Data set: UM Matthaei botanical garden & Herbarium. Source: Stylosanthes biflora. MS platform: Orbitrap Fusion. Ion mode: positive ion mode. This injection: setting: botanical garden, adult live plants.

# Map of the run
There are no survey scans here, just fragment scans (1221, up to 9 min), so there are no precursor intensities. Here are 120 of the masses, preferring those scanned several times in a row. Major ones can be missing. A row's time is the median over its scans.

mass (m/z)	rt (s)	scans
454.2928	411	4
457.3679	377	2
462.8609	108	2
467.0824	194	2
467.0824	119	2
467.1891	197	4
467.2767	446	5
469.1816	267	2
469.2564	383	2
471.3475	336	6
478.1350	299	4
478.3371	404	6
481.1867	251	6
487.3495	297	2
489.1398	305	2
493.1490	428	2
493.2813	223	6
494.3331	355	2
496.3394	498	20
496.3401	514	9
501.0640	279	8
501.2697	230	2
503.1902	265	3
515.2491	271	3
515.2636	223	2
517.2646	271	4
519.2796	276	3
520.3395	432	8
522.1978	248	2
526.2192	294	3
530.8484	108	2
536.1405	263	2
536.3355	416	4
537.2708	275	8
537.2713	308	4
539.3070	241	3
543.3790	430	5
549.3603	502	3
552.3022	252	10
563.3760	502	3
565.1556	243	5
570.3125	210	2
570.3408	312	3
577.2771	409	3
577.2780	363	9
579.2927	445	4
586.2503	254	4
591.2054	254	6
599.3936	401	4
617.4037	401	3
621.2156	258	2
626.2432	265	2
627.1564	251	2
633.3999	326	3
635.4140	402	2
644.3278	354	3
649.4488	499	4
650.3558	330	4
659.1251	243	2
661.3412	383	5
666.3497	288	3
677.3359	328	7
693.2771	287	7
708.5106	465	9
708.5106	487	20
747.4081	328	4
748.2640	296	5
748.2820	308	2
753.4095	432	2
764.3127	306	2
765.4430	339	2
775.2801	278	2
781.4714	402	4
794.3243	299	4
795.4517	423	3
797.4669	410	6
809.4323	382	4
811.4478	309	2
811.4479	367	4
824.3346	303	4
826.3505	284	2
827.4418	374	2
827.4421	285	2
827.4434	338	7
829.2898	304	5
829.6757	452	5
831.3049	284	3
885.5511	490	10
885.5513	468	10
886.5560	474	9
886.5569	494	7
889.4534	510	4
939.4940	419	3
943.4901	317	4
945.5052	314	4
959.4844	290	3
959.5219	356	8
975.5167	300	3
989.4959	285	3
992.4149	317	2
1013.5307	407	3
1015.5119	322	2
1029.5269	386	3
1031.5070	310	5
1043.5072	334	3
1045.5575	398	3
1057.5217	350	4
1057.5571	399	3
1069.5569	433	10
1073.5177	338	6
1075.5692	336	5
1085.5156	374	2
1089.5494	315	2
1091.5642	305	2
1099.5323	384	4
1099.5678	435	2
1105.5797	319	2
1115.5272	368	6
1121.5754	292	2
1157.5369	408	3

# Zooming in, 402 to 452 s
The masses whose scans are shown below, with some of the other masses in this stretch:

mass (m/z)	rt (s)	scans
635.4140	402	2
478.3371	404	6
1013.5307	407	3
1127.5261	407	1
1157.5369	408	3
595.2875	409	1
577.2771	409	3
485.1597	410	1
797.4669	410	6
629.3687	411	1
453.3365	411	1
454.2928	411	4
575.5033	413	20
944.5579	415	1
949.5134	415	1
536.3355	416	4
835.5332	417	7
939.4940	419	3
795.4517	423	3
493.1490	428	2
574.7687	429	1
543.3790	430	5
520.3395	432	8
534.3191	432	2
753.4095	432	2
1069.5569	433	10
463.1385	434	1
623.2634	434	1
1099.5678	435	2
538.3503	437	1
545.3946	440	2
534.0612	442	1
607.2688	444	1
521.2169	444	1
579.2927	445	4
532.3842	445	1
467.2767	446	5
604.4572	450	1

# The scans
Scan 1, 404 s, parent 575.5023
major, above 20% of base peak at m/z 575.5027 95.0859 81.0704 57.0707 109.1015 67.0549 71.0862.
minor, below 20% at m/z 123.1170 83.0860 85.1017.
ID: Ion formula C37H67O4+; adduct and structure open. Class: Glycerolipids.

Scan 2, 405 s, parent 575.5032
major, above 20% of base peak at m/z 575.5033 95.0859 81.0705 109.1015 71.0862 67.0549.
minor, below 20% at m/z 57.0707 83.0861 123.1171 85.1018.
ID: Ion formula C37H67O4+; adduct and structure open. Class: Glycerolipids.

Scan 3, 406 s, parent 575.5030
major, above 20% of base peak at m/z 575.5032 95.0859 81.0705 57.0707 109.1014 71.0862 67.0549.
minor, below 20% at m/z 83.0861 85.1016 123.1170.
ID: Ion formula C37H67O4+; adduct and structure open. Class: Glycerolipids.

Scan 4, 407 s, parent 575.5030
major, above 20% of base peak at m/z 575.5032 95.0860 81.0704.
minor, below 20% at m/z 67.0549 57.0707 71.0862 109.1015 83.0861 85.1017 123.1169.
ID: Ion formula C37H67O4+; adduct and structure open.

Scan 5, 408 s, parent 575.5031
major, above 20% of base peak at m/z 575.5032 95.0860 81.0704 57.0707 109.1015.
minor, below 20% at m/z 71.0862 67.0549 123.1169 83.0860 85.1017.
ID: Ion formula C37H67O4+; adduct and structure open. Class: Glycerolipids.

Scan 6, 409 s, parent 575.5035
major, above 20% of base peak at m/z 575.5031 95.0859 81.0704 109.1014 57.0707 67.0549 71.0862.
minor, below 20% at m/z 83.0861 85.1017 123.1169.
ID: Ion formula C37H67O4+; adduct and structure open. Class: Glycerolipids.

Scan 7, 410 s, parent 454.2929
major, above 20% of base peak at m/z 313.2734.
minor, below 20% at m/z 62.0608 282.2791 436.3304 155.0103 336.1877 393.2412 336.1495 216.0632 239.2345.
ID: LPE 16:0, C21H44NO7P, [M+H]+; lysophosphatidylethanolamine by its class-specific fragments.

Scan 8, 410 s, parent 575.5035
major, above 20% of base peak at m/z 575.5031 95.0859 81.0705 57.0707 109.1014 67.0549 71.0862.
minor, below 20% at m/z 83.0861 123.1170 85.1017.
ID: Ion formula C37H67O4+; adduct and structure open. Class: Glycerolipids.

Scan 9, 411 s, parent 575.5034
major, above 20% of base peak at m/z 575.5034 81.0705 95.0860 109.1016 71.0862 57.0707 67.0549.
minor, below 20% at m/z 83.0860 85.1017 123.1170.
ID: Ion formula C37H67O4+; adduct and structure open. Class: Glycerolipids.

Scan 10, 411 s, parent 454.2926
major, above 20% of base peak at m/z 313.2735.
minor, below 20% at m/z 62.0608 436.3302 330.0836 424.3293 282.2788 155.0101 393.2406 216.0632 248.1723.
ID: [M+H]+ of LPE 16:0, C21H44NO7P (rule-based lipid annotation).

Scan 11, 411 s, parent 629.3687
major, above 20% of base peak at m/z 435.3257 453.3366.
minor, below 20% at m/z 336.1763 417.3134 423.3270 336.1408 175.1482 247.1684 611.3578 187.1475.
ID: Ion formula C36H53O9+; adduct and structure open.

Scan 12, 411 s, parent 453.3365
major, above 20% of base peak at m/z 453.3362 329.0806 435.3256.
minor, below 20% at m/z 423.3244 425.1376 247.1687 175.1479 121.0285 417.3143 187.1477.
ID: Neutral losses: H2O to 435.3256. Ion formula C30H45O3+; adduct and structure open.

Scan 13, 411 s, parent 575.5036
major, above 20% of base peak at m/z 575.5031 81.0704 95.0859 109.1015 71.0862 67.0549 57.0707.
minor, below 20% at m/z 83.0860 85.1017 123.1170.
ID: Ion formula C37H67O4+; adduct and structure open.

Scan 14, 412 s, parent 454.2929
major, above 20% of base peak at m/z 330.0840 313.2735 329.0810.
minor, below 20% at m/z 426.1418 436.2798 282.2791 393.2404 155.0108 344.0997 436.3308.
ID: LPE 16:0, C21H44NO7P, [M+H]+; lysophosphatidylethanolamine by its class-specific fragments.

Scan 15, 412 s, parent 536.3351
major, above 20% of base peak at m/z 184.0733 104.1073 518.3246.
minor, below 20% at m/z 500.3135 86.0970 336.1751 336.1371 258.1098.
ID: Neutral losses: H2O to 518.3246. Tentatively the lipid LPC 18:2;O (C26H50NO8P, [M+H]+).

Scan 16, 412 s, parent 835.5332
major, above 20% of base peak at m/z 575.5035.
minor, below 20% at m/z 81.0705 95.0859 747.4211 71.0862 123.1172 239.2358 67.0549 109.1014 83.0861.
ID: Ion C43H80O13P+, likely [M+H]+ of C43H79O13P; structure open.

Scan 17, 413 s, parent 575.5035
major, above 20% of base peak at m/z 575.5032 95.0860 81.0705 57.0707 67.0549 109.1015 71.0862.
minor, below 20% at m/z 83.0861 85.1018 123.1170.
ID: Ion formula C37H67O4+; adduct and structure open.

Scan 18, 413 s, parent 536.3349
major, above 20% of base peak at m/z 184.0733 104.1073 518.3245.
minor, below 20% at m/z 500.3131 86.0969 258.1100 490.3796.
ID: Neutral losses: H2O to 518.3245. Tentatively the lipid LPC 18:2;O (C26H50NO8P, [M+H]+).

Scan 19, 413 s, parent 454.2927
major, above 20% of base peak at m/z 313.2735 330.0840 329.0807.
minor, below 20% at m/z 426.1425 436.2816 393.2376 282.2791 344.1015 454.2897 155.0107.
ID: lysophosphatidylethanolamine; LPE 16:0; C21H44NO7P; [M+H]+. Branching and the place of the chain on the backbone are not determined.

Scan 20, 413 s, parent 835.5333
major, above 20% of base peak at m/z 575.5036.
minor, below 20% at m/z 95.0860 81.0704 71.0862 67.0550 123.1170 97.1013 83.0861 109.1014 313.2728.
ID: Ion C43H80O13P+, likely [M+H]+ of C43H79O13P; structure open. Class: Glycerophospholipids.

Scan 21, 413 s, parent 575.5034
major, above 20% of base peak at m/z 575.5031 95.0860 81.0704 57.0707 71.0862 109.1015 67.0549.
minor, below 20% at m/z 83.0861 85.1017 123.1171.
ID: Ion formula C37H67O4+; adduct and structure open. Class: Glycerolipids.

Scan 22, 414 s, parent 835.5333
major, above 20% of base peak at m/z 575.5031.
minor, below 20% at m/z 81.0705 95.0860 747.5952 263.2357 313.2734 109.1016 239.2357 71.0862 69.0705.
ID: Ion C43H80O13P+, likely [M+H]+ of C43H79O13P; structure open. Class: Glycerophospholipids.

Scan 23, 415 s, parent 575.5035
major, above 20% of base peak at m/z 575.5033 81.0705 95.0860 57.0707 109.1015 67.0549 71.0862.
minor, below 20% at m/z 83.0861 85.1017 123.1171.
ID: Ion formula C37H67O4+; adduct and structure open. Class: Glycerolipids.

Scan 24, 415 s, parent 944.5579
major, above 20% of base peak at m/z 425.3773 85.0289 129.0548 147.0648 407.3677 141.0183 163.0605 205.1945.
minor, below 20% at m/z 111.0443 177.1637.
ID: [M+NH4]+ of C48H78O17; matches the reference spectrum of CC1OC(OC2C(OC3C(OC4CCC5(C)C(CCC6(C)C5CC=C5C7CC(C)(C)CC(O)C7(C)CCC56C)C4(C)C)OC(C(=O)O)C(O)C3O)OC(CO)C(O)C2O)C(O)C(O)C1O. Stereochemistry is not determined. (Lipids and lipid-like molecules > Prenol lipids)

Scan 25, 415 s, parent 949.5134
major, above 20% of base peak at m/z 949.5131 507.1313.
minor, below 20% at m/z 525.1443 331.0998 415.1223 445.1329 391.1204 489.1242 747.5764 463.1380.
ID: Appears at about the same time as scan 24, and the two masses fit one molecule, C48H78O17, as [M+NH4]+ there and [M+Na]+ here. [M+Na]+ of C48H78O17; a weak lead is CC1OC(OC2C(OC3C(OC4CCC5(C)C(CCC6(C)C5CC=C5C7CC(C)(C)CC(O)C7(C)CCC56C)C4(C)C)OC(C(=O)O)C(O)C3O)OC(CO)C(O)C2O)C(O)C(O)C1O or something close to it. Class: Organooxygen compounds.

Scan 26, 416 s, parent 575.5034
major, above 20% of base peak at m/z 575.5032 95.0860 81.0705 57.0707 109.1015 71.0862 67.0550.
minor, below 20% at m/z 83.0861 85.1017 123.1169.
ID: Ion formula C37H67O4+; adduct and structure open.

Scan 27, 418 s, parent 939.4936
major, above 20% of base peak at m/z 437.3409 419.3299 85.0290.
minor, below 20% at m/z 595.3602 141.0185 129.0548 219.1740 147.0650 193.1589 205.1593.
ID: Ion formula C48H75O18+; adduct and structure open.

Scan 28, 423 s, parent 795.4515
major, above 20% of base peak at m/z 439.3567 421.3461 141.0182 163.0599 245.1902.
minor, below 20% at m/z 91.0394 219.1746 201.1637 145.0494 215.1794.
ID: Ion C42H67O14+, likely [M+H]+ of C42H66O14; structure open.
Structure candidates for C42H66O14 [M+H]+, most likely first:
- CC1(C)CC(=O)C2(C)CCC3(C)C(=CCC4C5(C)CCC(OC6OC(C(=O)O)C(O)C(O)C6OC6OC(CO)C(O)C(O)C6O)C(C)(CO)C5CCC43C)C2C1, p=0.11
- other, p=0.89

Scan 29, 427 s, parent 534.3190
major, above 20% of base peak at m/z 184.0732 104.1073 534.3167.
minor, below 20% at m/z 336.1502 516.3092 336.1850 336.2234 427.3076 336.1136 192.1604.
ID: Likely the lipid PC 18:2 (C26H48NO8P, [M+H]+).

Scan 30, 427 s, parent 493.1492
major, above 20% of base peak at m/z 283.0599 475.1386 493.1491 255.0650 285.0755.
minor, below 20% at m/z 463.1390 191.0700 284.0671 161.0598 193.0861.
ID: Neutral losses: H2O to 475.1386, CH2O to 463.1390. Tentatively COc1ccc(-c2coc3c4c(ccc3c2=O)OC(c2cc(OC)c(O)c(OC)c2)C(CO)O4)cc1 (C27H24O9, [M+H]+).
Structure candidates for C27H24O9 [M+H]+, most likely first:
- COc1ccc(-c2coc3c4c(ccc3c2=O)OC(c2cc(OC)c(O)c(OC)c2)C(CO)O4)cc1, p=0.68
- other, p=0.32

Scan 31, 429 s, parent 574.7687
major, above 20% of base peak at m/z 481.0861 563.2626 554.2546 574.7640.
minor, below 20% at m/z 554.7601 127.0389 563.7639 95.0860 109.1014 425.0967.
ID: Fragments with one fitting formula: 109.1014 C8H13+, 95.0860 C7H11+.

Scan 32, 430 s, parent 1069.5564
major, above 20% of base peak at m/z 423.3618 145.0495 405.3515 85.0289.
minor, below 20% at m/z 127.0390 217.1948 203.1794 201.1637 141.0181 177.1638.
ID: Likely Soyasaponin bg, CC1=C(O)C(=O)CC(OC2CC(C)(C)CC3C4=CCC5C6(C)CCC(OC7OC(C(=O)O)C(O)C(O)C7OC7OC(CO)C(O)C(O)C7OC7OC(C)C(O)C(O)C7O)C(C)(CO)C6CCC5(C)C4(C)CCC23C)O1 or a close isomer (C54H84O21, [M+H]+).
Structure candidates, most likely first:
- Soyasaponin bg, CC1=C(O)C(=O)CC(OC2CC(C)(C)CC3C4=CCC5C6(C)CCC(OC7OC(C(=O)O)C(O)C(O)C7OC7OC(CO)C(O)C(O)C7OC7OC(C)C(O)C(O)C7O)C(C)(CO)C6CCC5(C)C4(C)CCC23C)O1 as [M+H]+, p=0.20
- Primulic acid, CC1OC(OC2C(OC3CCC4(C)C(CCC5(C)C4CC=C4C6CC(C)(C)CCC6(CO)C(O)CC45C)C3(C)C)OC(C(=O)O)C(OC3OC(COC4OC(CO)C(O)C(O)C4O)C(O)C(O)C3O)C2O)C(O)C(O)C1O as [M+H-2H2O]+, p=0.03
- other, p=0.77

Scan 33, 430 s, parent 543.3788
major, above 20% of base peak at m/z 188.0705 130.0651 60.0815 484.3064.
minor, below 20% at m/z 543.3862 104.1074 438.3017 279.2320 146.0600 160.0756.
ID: Neutral losses: C3H9N to 484.3064. Fragments with one fitting formula: 130.0651 C9H8N+, 104.1074 C5H14NO+, 60.0815 C3H10N+. Tentative formulas, best first: C32H51N2O5+, score 0.39.

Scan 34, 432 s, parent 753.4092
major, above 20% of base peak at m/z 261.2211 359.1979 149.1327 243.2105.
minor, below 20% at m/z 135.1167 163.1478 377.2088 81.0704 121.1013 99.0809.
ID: Fragments with one fitting formula: 163.1478 C12H19+, 149.1327 C11H17+, 135.1167 C10H15+, 121.1013 C9H13+, 81.0704 C6H9+.

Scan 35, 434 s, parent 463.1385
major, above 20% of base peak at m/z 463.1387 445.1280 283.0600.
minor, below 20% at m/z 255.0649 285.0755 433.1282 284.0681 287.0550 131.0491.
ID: Neutral losses: H2O to 445.1280, CH2O to 433.1282. [M+H]+ of C26H22O8; a weak lead is COc1ccc(-c2coc3c4c(ccc3c2=O)OC(c2ccc(O)c(OC)c2)C(CO)O4)cc1 or something close to it.
Structure candidates for C26H22O8 [M+H]+, most likely first:
- COc1ccc(-c2coc3c4c(ccc3c2=O)OC(c2ccc(O)c(OC)c2)C(CO)O4)cc1, p=0.37
- COc1cc(C2Oc3cc(-c4cc(=O)c5ccccc5o4)cc(OC)c3OC2CO)ccc1O, p=0.05
- other, p=0.58

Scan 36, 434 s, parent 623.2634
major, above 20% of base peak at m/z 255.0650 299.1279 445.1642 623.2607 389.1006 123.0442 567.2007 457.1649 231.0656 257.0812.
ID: Neutral losses: C4H8 to 567.2007. Ion C38H39O8+, likely [M+H]+ of C38H38O8; structure open.

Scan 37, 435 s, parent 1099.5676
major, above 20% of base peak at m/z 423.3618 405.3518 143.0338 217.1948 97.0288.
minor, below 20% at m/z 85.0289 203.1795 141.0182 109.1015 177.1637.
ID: Best ion formula, uncertain: C55H87O22+.

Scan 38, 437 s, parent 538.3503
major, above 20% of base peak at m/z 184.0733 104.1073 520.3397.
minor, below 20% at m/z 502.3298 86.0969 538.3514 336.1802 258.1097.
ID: Neutral losses: H2O to 520.3397. Likely the lipid LPC 18:1;O (C26H52NO8P, [M+H]+).

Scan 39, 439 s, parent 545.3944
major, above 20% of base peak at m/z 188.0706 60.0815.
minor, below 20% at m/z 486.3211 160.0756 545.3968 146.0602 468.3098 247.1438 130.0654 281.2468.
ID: Neutral losses: C3H9N to 486.3211. Best ion formula, uncertain: C32H53N2O5+.

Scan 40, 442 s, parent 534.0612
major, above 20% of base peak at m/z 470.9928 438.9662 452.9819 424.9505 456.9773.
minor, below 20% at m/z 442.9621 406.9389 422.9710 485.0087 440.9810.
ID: Reads as inorganic or metal-containing ion.

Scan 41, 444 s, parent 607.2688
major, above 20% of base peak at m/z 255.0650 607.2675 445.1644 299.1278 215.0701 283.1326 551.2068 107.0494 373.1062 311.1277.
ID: Ion C38H39O7+, likely [M+H]+ of C38H38O7; structure open.

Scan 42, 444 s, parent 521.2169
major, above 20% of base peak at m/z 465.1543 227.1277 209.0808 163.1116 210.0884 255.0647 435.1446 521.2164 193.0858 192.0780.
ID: Neutral losses: C4H8 to 465.1543.

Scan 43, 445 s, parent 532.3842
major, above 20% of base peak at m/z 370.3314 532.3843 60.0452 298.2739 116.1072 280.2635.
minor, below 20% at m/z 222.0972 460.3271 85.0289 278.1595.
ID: Neutral losses: C6H10O5 to 370.3314. Best ion formula, uncertain: C28H54NO8+.

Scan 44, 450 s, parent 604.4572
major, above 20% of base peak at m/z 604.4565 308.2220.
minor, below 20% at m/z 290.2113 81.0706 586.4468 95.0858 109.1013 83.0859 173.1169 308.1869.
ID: Best ion formula, uncertain: C36H62NO6+.

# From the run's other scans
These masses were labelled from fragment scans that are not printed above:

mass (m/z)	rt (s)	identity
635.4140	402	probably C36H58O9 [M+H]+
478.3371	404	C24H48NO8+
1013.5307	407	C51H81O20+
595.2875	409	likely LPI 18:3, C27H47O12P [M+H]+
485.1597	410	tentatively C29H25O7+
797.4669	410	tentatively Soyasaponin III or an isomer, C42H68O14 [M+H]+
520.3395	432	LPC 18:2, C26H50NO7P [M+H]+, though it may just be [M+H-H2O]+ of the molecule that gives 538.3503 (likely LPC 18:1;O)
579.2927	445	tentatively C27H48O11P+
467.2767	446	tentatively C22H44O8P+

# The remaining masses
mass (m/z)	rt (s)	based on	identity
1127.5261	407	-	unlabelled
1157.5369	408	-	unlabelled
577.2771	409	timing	probably [M+H-H2O]+ of the molecule that gives 595.2875 (likely LPI 18:3)
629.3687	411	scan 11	C36H53O9+
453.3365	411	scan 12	probably C30H45O3+
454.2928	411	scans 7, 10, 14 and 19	LPE 16:0, C21H44NO7P [M+H]+
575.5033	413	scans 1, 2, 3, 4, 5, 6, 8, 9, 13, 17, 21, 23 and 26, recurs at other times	C37H67O4+ (perhaps background, or a peak's tail)
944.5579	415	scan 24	putatively CC1OC(OC2C(OC3C(OC4CCC5(C)C(CCC6(C)C5CC=C5C7CC(C)(C)CC(O)C7(C)CCC56C)C4(C)C)OC(C(=O)O)C(O)C3O)OC(CO)C(O)C2O)C(O)C(O)C1O or an isomer, C48H78O17 [M+NH4]+
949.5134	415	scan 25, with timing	probably [M+Na]+ of the molecule that gives 944.5579 (C48H78O17)
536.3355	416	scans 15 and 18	tentatively LPC 18:2;O, C26H50NO8P [M+H]+
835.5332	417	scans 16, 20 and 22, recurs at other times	probably C43H79O13P [M+H]+ (perhaps background, or a peak's tail)
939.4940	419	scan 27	C48H75O18+
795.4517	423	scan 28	probably C42H66O14 [M+H]+
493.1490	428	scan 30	tentatively COc1ccc(-c2coc3c4c(ccc3c2=O)OC(c2cc(OC)c(O)c(OC)c2)C(CO)O4)cc1, C27H24O9 [M+H]+
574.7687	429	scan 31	unlabelled
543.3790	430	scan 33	unlabelled
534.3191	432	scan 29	likely PC 18:2, C26H48NO8P [M+H]+
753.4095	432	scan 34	unlabelled
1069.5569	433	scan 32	likely Soyasaponin bg or an isomer, C54H84O21 [M+H]+
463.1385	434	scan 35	tentatively COc1ccc(-c2coc3c4c(ccc3c2=O)OC(c2ccc(O)c(OC)c2)C(CO)O4)cc1 or an isomer, C26H22O8 [M+H]+
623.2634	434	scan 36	probably C38H38O8 [M+H]+
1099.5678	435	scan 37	tentatively C55H87O22+
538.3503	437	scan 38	likely LPC 18:1;O, C26H52NO8P [M+H]+
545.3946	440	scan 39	tentatively C32H53N2O5+
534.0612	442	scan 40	probably an inorganic or metal-containing ion
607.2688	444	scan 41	probably C38H38O7 [M+H]+
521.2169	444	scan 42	unlabelled
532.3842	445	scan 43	tentatively C28H54NO8+
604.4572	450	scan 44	tentatively C36H62NO6+

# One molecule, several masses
- At 409 s, 2 masses probably come from one molecule, likely LPI 18:3 (C27H47O12P): 595.2875 [M+H]+ and 577.2771 [M+H-H2O]+.
- At 415 s, 2 masses probably come from one molecule, putatively CC1OC(OC2C(OC3C(OC4CCC5(C)C(CCC6(C)C5CC=C5C7CC(C)(C)CC(O)C7(C)CCC56C)C4(C)C)OC(C(=O)O)C(O)C3O)OC(CO)C(O)C2O)C(O)C(O)C1O or an isomer (C48H78O17): 944.5579 [M+NH4]+ and 949.5134 [M+Na]+.